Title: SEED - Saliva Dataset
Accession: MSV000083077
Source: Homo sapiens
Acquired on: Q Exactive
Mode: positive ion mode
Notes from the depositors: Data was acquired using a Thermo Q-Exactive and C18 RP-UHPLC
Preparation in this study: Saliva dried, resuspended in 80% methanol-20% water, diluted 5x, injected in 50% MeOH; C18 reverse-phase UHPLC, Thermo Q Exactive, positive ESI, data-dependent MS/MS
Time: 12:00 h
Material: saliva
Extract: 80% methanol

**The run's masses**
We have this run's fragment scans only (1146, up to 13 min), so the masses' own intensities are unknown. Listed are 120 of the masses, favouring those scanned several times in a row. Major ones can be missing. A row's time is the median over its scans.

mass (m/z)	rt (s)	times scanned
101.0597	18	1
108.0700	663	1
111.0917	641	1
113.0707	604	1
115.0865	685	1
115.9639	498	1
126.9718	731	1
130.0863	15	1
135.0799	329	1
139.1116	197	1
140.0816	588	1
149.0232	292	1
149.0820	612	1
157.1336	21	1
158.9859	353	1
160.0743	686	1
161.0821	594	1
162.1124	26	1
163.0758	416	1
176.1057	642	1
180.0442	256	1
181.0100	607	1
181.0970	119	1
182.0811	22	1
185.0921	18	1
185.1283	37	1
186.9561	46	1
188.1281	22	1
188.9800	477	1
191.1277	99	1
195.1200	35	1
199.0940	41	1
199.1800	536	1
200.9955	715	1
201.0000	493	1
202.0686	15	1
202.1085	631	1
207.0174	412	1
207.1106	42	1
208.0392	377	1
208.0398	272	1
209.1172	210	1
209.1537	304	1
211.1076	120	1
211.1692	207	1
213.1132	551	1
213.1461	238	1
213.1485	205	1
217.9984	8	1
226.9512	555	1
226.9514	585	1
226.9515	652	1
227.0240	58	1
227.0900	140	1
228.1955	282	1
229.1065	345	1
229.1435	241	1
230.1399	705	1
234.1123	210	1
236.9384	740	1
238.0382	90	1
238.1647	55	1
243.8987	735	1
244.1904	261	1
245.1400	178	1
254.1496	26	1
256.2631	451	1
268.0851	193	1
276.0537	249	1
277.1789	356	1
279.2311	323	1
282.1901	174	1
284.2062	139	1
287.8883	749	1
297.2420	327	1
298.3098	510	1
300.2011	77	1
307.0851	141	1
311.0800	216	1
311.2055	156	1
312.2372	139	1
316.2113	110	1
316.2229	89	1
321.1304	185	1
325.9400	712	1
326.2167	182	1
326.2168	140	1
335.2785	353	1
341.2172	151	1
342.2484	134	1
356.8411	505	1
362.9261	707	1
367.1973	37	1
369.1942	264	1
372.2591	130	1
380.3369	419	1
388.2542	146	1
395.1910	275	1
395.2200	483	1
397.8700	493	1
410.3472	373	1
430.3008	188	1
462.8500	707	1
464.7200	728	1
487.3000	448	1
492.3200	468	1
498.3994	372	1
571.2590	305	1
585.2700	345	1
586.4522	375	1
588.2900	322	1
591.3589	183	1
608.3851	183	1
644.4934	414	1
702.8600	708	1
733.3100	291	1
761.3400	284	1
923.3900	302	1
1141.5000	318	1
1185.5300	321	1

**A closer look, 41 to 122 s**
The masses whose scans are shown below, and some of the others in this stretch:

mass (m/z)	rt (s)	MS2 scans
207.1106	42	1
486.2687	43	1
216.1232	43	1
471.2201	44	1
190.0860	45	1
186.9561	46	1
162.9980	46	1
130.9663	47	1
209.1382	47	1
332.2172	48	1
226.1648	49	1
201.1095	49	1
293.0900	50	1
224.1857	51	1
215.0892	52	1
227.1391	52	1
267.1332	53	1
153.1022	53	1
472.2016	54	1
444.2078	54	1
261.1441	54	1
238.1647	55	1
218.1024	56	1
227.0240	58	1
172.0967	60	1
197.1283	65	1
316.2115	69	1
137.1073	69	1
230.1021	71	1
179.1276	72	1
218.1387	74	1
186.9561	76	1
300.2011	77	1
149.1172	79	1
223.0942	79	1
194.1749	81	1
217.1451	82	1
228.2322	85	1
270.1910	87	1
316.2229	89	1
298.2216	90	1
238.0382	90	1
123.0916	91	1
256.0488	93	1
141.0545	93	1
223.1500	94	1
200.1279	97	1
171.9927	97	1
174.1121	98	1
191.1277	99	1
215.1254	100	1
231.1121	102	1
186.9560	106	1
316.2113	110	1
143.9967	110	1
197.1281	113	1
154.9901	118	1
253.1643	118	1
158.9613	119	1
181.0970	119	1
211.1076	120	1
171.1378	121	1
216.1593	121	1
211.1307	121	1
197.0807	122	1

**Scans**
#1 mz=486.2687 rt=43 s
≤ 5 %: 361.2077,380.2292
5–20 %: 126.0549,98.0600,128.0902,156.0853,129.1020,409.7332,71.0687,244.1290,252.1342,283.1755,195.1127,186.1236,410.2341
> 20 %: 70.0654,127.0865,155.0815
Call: Small ions: 155.0815 C7H11N2O2+, 129.1020 C6H13N2O+, 127.0865 C6H11N2O+, 126.0549 C6H8NO2+, 98.0600 C5H8NO+, 70.0654 C4H8N+. Commonly read as 70.0654 (proline immonium), though other structures fit.

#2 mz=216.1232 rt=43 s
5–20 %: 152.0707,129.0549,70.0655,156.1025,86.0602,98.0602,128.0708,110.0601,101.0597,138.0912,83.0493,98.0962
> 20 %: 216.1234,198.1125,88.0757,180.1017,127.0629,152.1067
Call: Ion C10H18NO4+, likely [M+H]+ of C10H17NO4; structure open. Confidence 0.94.
Peak formulas, by exact mass:
- m/z 70.0655 C4H8N+
- m/z 83.0493 C5H7O+
- m/z 86.0602 C4H8NO+
- m/z 88.0757 C4H10NO+
- m/z 98.0602 C5H8NO+
- m/z 98.0962 C6H12N+
- m/z 101.0597 C5H9O2+
- m/z 110.0601 C6H8NO+
- m/z 128.0708 C6H10NO2+ loss of C4H8O2
- m/z 129.0549 C6H9O3+ loss of C4H9NO
- m/z 138.0912 C8H12NO+ loss of C2H6O3
- m/z 152.0707 C8H10NO2+
- m/z 152.1067 C9H14NO+ loss of CH2O2 + H2O
- m/z 156.1025 C8H14NO2+ loss of C2H4O2
- m/z 180.1017 C10H14NO2+ loss of 2 H2O
- m/z 198.1125 C10H16NO3+ loss of H2O
- m/z 216.1234 C10H18NO4+ precursor

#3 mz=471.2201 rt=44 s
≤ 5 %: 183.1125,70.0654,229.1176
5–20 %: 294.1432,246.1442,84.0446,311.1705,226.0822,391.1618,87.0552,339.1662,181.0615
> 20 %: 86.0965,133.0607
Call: Ion C19H31N6O8+, likely [M+H]+ of C19H30N6O8; structure open. Confidence 0.99. Likely class: Polypeptides.
Peak formulas, by exact mass:
- m/z 84.0446 C4H6NO+
- m/z 86.0965 C5H12N+
- m/z 87.0552 C3H7N2O+
- m/z 133.0607 C4H9N2O3+
- m/z 181.0615 C8H9N2O3+
- m/z 183.1125 C9H15N2O2+
- m/z 226.0822 C9H12N3O4+
- m/z 246.1442 C10H20N3O4+
- m/z 339.1662 C15H23N4O5+
- m/z 391.1618 C18H23N4O6+
Possible structures for C19H30N6O8 [M+H]+ (probability):
- CC(C)CC(NC(=O)C(CC(N)=O)NC(=O)C1CCC(=O)N1)C(=O)NC(CC(N)=O)C(=O)O (in silico) (20%)
- other (80%)

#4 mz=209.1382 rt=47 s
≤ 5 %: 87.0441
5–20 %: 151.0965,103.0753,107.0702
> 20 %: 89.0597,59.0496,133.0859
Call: Composition C9H21O5+; not identified further. Confidence 1.00. Likely class: Organooxygen compounds.
Peak formulas, by exact mass:
- m/z 59.0496 C3H7O+
- m/z 89.0597 C4H9O2+
- m/z 103.0753 C5H11O2+
- m/z 107.0702 C4H11O3+
- m/z 133.0859 C6H13O3+ loss of C3H8O2
- m/z 151.0965 C6H15O4+ loss of C3H6O

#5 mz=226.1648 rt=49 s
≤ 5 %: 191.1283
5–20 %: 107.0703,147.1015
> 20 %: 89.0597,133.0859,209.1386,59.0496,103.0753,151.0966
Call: Ion C9H24NO5+, likely [M+NH4]+ of C9H20O5; structure open. Confidence 1.00. Likely class: Organooxygen compounds.
Peak formulas, by exact mass:
- m/z 59.0496 C3H7O+
- m/z 89.0597 C4H9O2+
- m/z 103.0753 C5H11O2+
- m/z 107.0703 C4H11O3+
- m/z 133.0859 C6H13O3+
- m/z 147.1015 C7H15O3+
- m/z 151.0966 C6H15O4+ loss of C3H9NO
- m/z 209.1386 C9H21O5+ loss of NH3
Possible structures for C9H20O5 [M+NH4]+ (probability):
- COCCOCCOCCOCCO (45%)
- 3-[2-[2-(2-hydroxyethoxy)ethoxy]ethoxy]propan-1-ol, OCCCOCCOCCOCCO (in silico) (5%)
- 1-[2-[2-(2-hydroxyethoxy)ethoxy]ethoxy]propan-2-ol, CC(O)COCCOCCOCCO (in silico) (3%)
- other (47%)

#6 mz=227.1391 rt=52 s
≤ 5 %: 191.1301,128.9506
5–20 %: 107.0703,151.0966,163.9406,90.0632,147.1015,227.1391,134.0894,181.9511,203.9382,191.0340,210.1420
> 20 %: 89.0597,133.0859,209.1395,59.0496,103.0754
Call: Ion formula probably C11H19N2O3+. A better scan would help confirm this. Confidence 0.89.
Peak formulas, by exact mass:
- m/z 59.0496 C3H7O+
- m/z 103.0754 C5H11O2+
- m/z 107.0703 C4H11O3+
- m/z 147.1015 C7H15O3+ loss of C4H4N2
- m/z 227.1391 C11H19N2O3+ precursor
Possible structures for C11H18N2O3 [M+H]+ (probability):
- CC(C)CC1N=C(O)C2CCC(O)N2C1=O (12%)
- other (88%)

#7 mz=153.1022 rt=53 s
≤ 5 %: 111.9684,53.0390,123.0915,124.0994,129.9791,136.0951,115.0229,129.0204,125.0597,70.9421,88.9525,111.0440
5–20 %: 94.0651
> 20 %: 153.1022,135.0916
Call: Ion C8H13N2O+, likely [M+H]+ of C8H12N2O; structure open. Confidence 0.94.
Peak formulas, by exact mass:
- m/z 53.0390 C4H5+
- m/z 94.0651 C6H8N+ loss of C2H5NO
- m/z 123.0915 C7H11N2+ loss of CH2O
- m/z 135.0916 C8H11N2+ loss of H2O
- m/z 153.1022 C8H13N2O+ precursor
Possible structures for C8H12N2O [M+H]+ (probability):
- (3,5,6-trimethylpyrazin-2-yl)methanol, Cc1nc(C)c(CO)nc1C (41%)
- (2,4,6-trimethylpyrimidin-5-yl)methanol, Cc1nc(C)c(CO)c(C)n1 (9%)
- other (50%)

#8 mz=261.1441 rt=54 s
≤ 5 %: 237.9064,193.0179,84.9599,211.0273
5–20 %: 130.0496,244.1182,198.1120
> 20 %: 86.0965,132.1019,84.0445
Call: Level 2: gamma-Glutamylleucine | C11H20N2O5 | [M+H]+ | CC(C)CC(NC(=O)CCC(N)C(=O)O)C(=O)O Isomers are not excluded.
Peak formulas, by exact mass:
- m/z 84.0445 C4H6NO+
- m/z 86.0965 C5H12N+
- m/z 130.0496 C5H8NO3+
- m/z 132.1019 C6H14NO2+
- m/z 198.1120 C10H16NO3+ loss of CH5NO2
- m/z 244.1182 C11H18NO5+ loss of NH3

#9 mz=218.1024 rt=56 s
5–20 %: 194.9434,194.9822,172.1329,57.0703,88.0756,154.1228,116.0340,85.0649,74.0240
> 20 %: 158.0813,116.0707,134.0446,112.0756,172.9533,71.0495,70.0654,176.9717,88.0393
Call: Ion C9H16NO5+, likely [M+H]+ of C9H15NO5; structure open. Confidence 0.95. Likely class: Carboxylic acids and derivatives.
Peak formulas, by exact mass:
- m/z 57.0703 C4H9+
- m/z 70.0654 C4H8N+
- m/z 71.0495 C4H7O+
- m/z 74.0240 C2H4NO2+
- m/z 85.0649 C5H9O+
- m/z 88.0393 C3H6NO2+
- m/z 88.0756 C4H10NO+
- m/z 112.0756 C6H10NO+
- m/z 116.0340 C4H6NO3+
- m/z 116.0707 C5H10NO2+
- m/z 134.0446 C4H8NO4+ loss of C5H8O
- m/z 158.0813 C7H12NO3+ loss of C2H4O2
Possible structures for C9H15NO5 [M+H]+ (probability):
- 2-acetamido-5-acetyloxypentanoic acid, CC(=O)NC(CCCOC(C)=O)C(=O)O (27%)
- other (73%)

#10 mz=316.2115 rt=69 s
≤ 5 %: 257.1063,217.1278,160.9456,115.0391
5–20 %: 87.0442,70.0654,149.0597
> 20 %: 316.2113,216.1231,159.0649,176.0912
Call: Ion C16H30NO5+, likely [M+H]+ of C16H29NO5; structure open. Confidence 0.71.
Peak formulas, by exact mass:
- m/z 70.0654 C4H8N+
- m/z 87.0442 C4H7O2+
- m/z 149.0597 C9H9O2+
- m/z 159.0649 C7H11O4+
- m/z 176.0912 C7H14NO4+
- m/z 216.1231 C10H18NO4+
- m/z 316.2113 C16H30NO5+ precursor
Possible structures for C16H29NO5 [M+H]+ (probability):
- COC(=O)CCC(=O)OCCN1C(C)(C)CC(O)CC1(C)C (21%)
- CC1(C)CC(O)CC(C)(C)N1CCOC(=O)CCCC(=O)O (in silico) (6%)
- C=C(CC(=O)OC)OOCCN1C(C)(C)CC(O)CC1(C)C (5%)
- COC(=O)CCC(=O)OCCN1C(C)(C)CCC(O)C1(C)C (4%)
- other (64%)

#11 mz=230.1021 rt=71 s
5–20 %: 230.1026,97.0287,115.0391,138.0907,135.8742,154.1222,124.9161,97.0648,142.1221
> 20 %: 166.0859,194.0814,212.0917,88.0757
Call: Ion C10H16NO5+, likely [M+H]+ of C10H15NO5; structure open. Confidence 0.79.
Peak formulas, by exact mass:
- m/z 88.0757 C4H10NO+
- m/z 97.0287 C5H5O2+
- m/z 97.0648 C6H9O+
- m/z 115.0391 C5H7O3+
- m/z 138.0907 C8H12NO+ loss of C2H4O4
- m/z 142.1221 C8H16NO+ loss of C2O4
- m/z 166.0859 C9H12NO2+ loss of CH2O2 + H2O
- m/z 194.0814 C10H12NO3+ loss of 2 H2O
- m/z 212.0917 C10H14NO4+ loss of H2O
- m/z 230.1026 C10H16NO5+ precursor

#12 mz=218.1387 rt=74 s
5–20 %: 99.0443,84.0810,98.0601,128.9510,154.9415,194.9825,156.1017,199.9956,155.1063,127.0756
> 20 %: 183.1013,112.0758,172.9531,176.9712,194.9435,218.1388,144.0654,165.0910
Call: Ion formula probably C10H20NO4+. Confidence 0.88.
Peak formulas, by exact mass:
- m/z 84.0810 C5H10N+
- m/z 98.0601 C5H8NO+
- m/z 99.0443 C5H7O2+
- m/z 112.0758 C6H10NO+
- m/z 127.0756 C7H11O2+ loss of C3H9NO2
- m/z 144.0654 C6H10NO3+ loss of C4H10O
- m/z 155.1063 C9H15O2+ loss of CH5NO2
- m/z 156.1017 C8H14NO2+ loss of C2H6O2
- m/z 165.0910 C10H13O2+ loss of 2 H2O + NH3
- m/z 183.1013 C10H15O3+ loss of H2O + NH3
- m/z 218.1388 C10H20NO4+ precursor

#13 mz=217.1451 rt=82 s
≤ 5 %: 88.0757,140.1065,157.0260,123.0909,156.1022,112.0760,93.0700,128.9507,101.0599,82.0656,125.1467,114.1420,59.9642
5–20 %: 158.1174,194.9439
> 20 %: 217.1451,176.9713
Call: Small ions: 101.0599 C5H9O2+, 82.0656 C5H8N+.

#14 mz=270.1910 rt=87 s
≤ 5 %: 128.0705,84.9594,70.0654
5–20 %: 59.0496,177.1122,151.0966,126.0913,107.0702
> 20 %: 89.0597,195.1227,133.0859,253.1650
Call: Ion C11H28NO6+, likely [M+NH4]+ of C11H24O6; structure open. Confidence 0.99. Likely class: Organooxygen compounds.
Peak formulas, by exact mass:
- m/z 59.0496 C3H7O+
- m/z 89.0597 C4H9O2+
- m/z 107.0702 C4H11O3+
- m/z 133.0859 C6H13O3+
- m/z 151.0966 C6H15O4+
- m/z 177.1122 C8H17O4+
- m/z 195.1227 C8H19O5+ loss of C3H9NO
- m/z 253.1650 C11H25O6+ loss of NH3
Possible structures for C11H24O6 [M+NH4]+ (probability):
- CC(CO)OCCOCCOCCOCCO (in silico) (10%)
- CC(O)COCCOCCOCCOCCO (10%)
- 2,5,8,11,14-Pentaoxahexadecan-16-ol, COCCOCCOCCOCCOCCO (7%)
- other (73%)

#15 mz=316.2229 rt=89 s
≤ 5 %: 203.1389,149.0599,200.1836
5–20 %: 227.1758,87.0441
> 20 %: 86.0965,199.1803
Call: Ion C15H30N3O4+, likely [M+H]+ of C15H29N3O4; structure open. Confidence 0.99. Likely class: Polypeptides.
Peak formulas, by exact mass:
- m/z 86.0965 C5H12N+
- m/z 87.0441 C4H7O2+
- m/z 199.1803 C11H23N2O+
- m/z 203.1389 C9H19N2O3+
- m/z 227.1758 C12H23N2O2+ loss of C3H7NO2
Possible structures for C15H29N3O4 [M+H]+ (probability):
- Ile-Ile-Ala, CCC(C)C(N)C(=O)NC(C(=O)NC(C)C(=O)O)C(C)CC (9%)
- Leu-Leu-Ala, CC(C)CC(N)C(=O)NC(CC(C)C)C(=O)NC(C)C(=O)O (6%)
- Ile-Leu-Ala, CCC(C)C(N)C(=O)NC(CC(C)C)C(=O)NC(C)C(=O)O (6%)
- Leu-Ile-Ala, CCC(C)C(NC(=O)C(N)CC(C)C)C(=O)NC(C)C(=O)O (5%)
- other (74%)

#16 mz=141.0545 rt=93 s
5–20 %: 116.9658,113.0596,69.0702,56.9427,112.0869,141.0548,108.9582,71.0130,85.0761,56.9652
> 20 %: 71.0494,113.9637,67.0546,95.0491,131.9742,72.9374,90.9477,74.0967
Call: Composition C7H9O3+; not identified further.

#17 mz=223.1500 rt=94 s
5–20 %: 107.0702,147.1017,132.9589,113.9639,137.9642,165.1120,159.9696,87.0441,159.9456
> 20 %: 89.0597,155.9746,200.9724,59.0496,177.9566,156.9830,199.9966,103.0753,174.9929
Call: No annotation.

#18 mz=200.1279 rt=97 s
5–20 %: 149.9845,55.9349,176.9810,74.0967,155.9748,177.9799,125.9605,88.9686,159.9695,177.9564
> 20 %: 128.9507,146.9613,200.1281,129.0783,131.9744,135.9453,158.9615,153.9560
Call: Ion formula probably C10H18NO3+. A better scan would help confirm this. Some main peaks are unassigned, so the spectrum may be mixed.

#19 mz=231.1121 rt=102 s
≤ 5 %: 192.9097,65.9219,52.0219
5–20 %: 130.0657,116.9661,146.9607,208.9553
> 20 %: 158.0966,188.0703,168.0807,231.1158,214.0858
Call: [M+H]+ of Tetrahydroharman-3-carboxylic acid (C13H14N2O2); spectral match. CC1NC(C(=O)O)Cc2c1[nH]c1ccccc21.
Peak formulas, by exact mass:
- m/z 130.0657 C9H8N+ indolylmethyl (quinolinium)
- m/z 158.0966 C11H12N+ loss of C2H3NO2
- m/z 168.0807 C12H10N+ loss of CH5NO2
- m/z 188.0703 C11H10NO2+ loss of C2H5N
- m/z 214.0858 C13H12NO2+ loss of NH3

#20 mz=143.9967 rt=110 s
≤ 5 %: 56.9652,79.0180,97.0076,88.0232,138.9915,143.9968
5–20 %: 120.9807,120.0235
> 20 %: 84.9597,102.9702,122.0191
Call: Reads as inorganic or metal-containing ion. Confidence 0.80.

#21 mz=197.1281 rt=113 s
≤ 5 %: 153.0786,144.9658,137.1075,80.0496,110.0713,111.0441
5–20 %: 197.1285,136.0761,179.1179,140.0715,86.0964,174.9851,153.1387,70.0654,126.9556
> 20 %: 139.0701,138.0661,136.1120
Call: Ion formula probably C10H17N2O2+.

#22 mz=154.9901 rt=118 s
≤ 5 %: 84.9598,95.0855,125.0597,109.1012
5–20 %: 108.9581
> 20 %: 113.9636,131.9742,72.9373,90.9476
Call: Reads as inorganic or metal-containing ion. Confidence 0.80.

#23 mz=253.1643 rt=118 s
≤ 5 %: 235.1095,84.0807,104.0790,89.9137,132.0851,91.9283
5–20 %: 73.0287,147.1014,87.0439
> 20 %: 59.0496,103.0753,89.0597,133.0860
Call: Level 2: 2,5,8,11,14-Pentaoxahexadecan-16-ol | C11H24O6 | [M+H]+ | COCCOCCOCCOCCOCCO.
Peak formulas, by exact mass:
- m/z 59.0496 C3H7O+
- m/z 87.0439 C4H7O2+
- m/z 89.0597 C4H9O2+
- m/z 103.0753 C5H11O2+
- m/z 133.0860 C6H13O3+
- m/z 147.1014 C7H15O3+

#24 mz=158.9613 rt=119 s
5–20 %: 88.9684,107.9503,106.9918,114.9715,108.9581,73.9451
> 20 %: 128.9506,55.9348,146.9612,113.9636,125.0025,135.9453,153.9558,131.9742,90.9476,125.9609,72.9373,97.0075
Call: Reads as salt cluster ion. Confidence 0.80.

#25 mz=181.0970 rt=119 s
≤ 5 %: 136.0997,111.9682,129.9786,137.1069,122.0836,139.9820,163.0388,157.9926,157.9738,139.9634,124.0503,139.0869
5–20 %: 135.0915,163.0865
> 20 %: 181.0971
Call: Composition C9H13N2O2+; not identified further. Confidence 1.00.
Peak formulas, by exact mass:
- m/z 135.0915 C8H11N2+ loss of CH2O2
- m/z 136.0997 C8H12N2+•
- m/z 137.1069 C8H13N2+ loss of CO2
- m/z 163.0865 C9H11N2O+ loss of H2O
- m/z 181.0971 C9H13N2O2+ precursor

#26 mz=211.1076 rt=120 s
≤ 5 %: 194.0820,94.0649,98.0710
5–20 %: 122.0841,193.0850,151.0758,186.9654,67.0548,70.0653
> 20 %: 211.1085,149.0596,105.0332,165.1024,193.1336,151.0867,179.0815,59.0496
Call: Composition C10H15N2O3+; not identified further. Confidence 0.96.
Peak formulas, by exact mass:
- m/z 59.0496 C3H7O+
- m/z 67.0548 C5H7+
- m/z 70.0653 C4H8N+
- m/z 94.0649 C6H8N+
- m/z 105.0332 C7H5O+
- m/z 122.0841 C7H10N2+•
- m/z 149.0596 C9H9O2+ loss of CH6N2O
- m/z 151.0758 C9H11O2+ loss of CH4N2O
- m/z 151.0867 C8H11N2O+ loss of C2H4O2
- m/z 165.1024 C9H13N2O+ loss of CH2O2
- m/z 179.0815 C9H11N2O2+ loss of CH4O
- m/z 194.0820 C10H12NO3+ loss of NH3
- m/z 211.1085 C10H15N2O3+ precursor

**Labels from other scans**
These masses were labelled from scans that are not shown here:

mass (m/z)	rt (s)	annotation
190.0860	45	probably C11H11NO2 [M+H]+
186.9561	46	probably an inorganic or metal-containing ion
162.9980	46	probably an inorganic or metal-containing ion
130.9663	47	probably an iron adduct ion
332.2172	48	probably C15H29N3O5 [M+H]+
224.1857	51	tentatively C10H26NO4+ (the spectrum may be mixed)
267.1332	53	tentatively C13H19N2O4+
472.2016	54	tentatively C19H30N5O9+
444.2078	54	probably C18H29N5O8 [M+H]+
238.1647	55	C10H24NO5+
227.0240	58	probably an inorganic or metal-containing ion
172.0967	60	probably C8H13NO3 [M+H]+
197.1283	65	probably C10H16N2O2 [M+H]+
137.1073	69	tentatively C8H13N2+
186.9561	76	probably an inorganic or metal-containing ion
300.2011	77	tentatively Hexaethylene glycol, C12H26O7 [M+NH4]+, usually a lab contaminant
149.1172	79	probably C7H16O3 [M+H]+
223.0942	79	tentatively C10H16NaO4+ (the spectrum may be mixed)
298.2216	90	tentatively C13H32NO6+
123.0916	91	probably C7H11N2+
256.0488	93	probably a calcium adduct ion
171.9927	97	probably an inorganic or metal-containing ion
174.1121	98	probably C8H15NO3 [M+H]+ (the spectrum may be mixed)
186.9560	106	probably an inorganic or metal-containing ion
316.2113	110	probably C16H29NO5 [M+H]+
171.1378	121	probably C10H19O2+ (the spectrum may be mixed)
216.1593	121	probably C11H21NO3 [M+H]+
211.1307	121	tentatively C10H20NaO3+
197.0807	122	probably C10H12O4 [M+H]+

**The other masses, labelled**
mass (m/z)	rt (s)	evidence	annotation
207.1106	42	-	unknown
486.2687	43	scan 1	unknown
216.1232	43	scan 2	probably C10H17NO4 [M+H]+
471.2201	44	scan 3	probably C19H30N6O8 [M+H]+
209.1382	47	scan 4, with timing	probably [M+H]+ of the molecule that gives 226.1648 (C9H20O5)
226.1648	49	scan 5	probably C9H20O5 [M+NH4]+
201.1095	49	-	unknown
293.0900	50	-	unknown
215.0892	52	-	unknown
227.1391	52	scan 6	tentatively C11H19N2O3+
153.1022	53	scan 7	probably C8H12N2O [M+H]+
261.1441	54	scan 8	putatively gamma-Glutamylleucine or an isomer, C11H20N2O5 [M+H]+
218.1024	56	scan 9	probably C9H15NO5 [M+H]+
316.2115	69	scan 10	probably C16H29NO5 [M+H]+
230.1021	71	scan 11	probably C10H15NO5 [M+H]+
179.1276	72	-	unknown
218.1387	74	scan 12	tentatively C10H20NO4+
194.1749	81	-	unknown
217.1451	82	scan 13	unknown
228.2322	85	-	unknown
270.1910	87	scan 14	probably C11H24O6 [M+NH4]+
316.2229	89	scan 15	probably C15H29N3O4 [M+H]+
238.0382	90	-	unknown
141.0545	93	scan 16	probably C7H9O3+
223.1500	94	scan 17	unknown
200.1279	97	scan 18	tentatively C10H18NO3+ (the spectrum may be mixed)
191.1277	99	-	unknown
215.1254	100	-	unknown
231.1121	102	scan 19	putatively Tetrahydroharman-3-carboxylic acid, C13H14N2O2 [M+H]+
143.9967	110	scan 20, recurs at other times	probably an inorganic or metal-containing ion (perhaps background, or a peak's tail)
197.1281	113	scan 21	tentatively C10H17N2O2+
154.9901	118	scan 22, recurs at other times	probably an inorganic or metal-containing ion (perhaps background, or a peak's tail)
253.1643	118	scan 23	putatively 2,5,8,11,14-Pentaoxahexadecan-16-ol, C11H24O6 [M+H]+, usually a lab contaminant
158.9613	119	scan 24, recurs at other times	probably a salt cluster ion (perhaps background, or a peak's tail)
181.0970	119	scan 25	C9H13N2O2+
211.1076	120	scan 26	C10H15N2O3+

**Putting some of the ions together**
- At 49 s, 2 masses probably come from one molecule, C9H20O5: 226.1648 [M+NH4]+ and 209.1382 [M+H]+.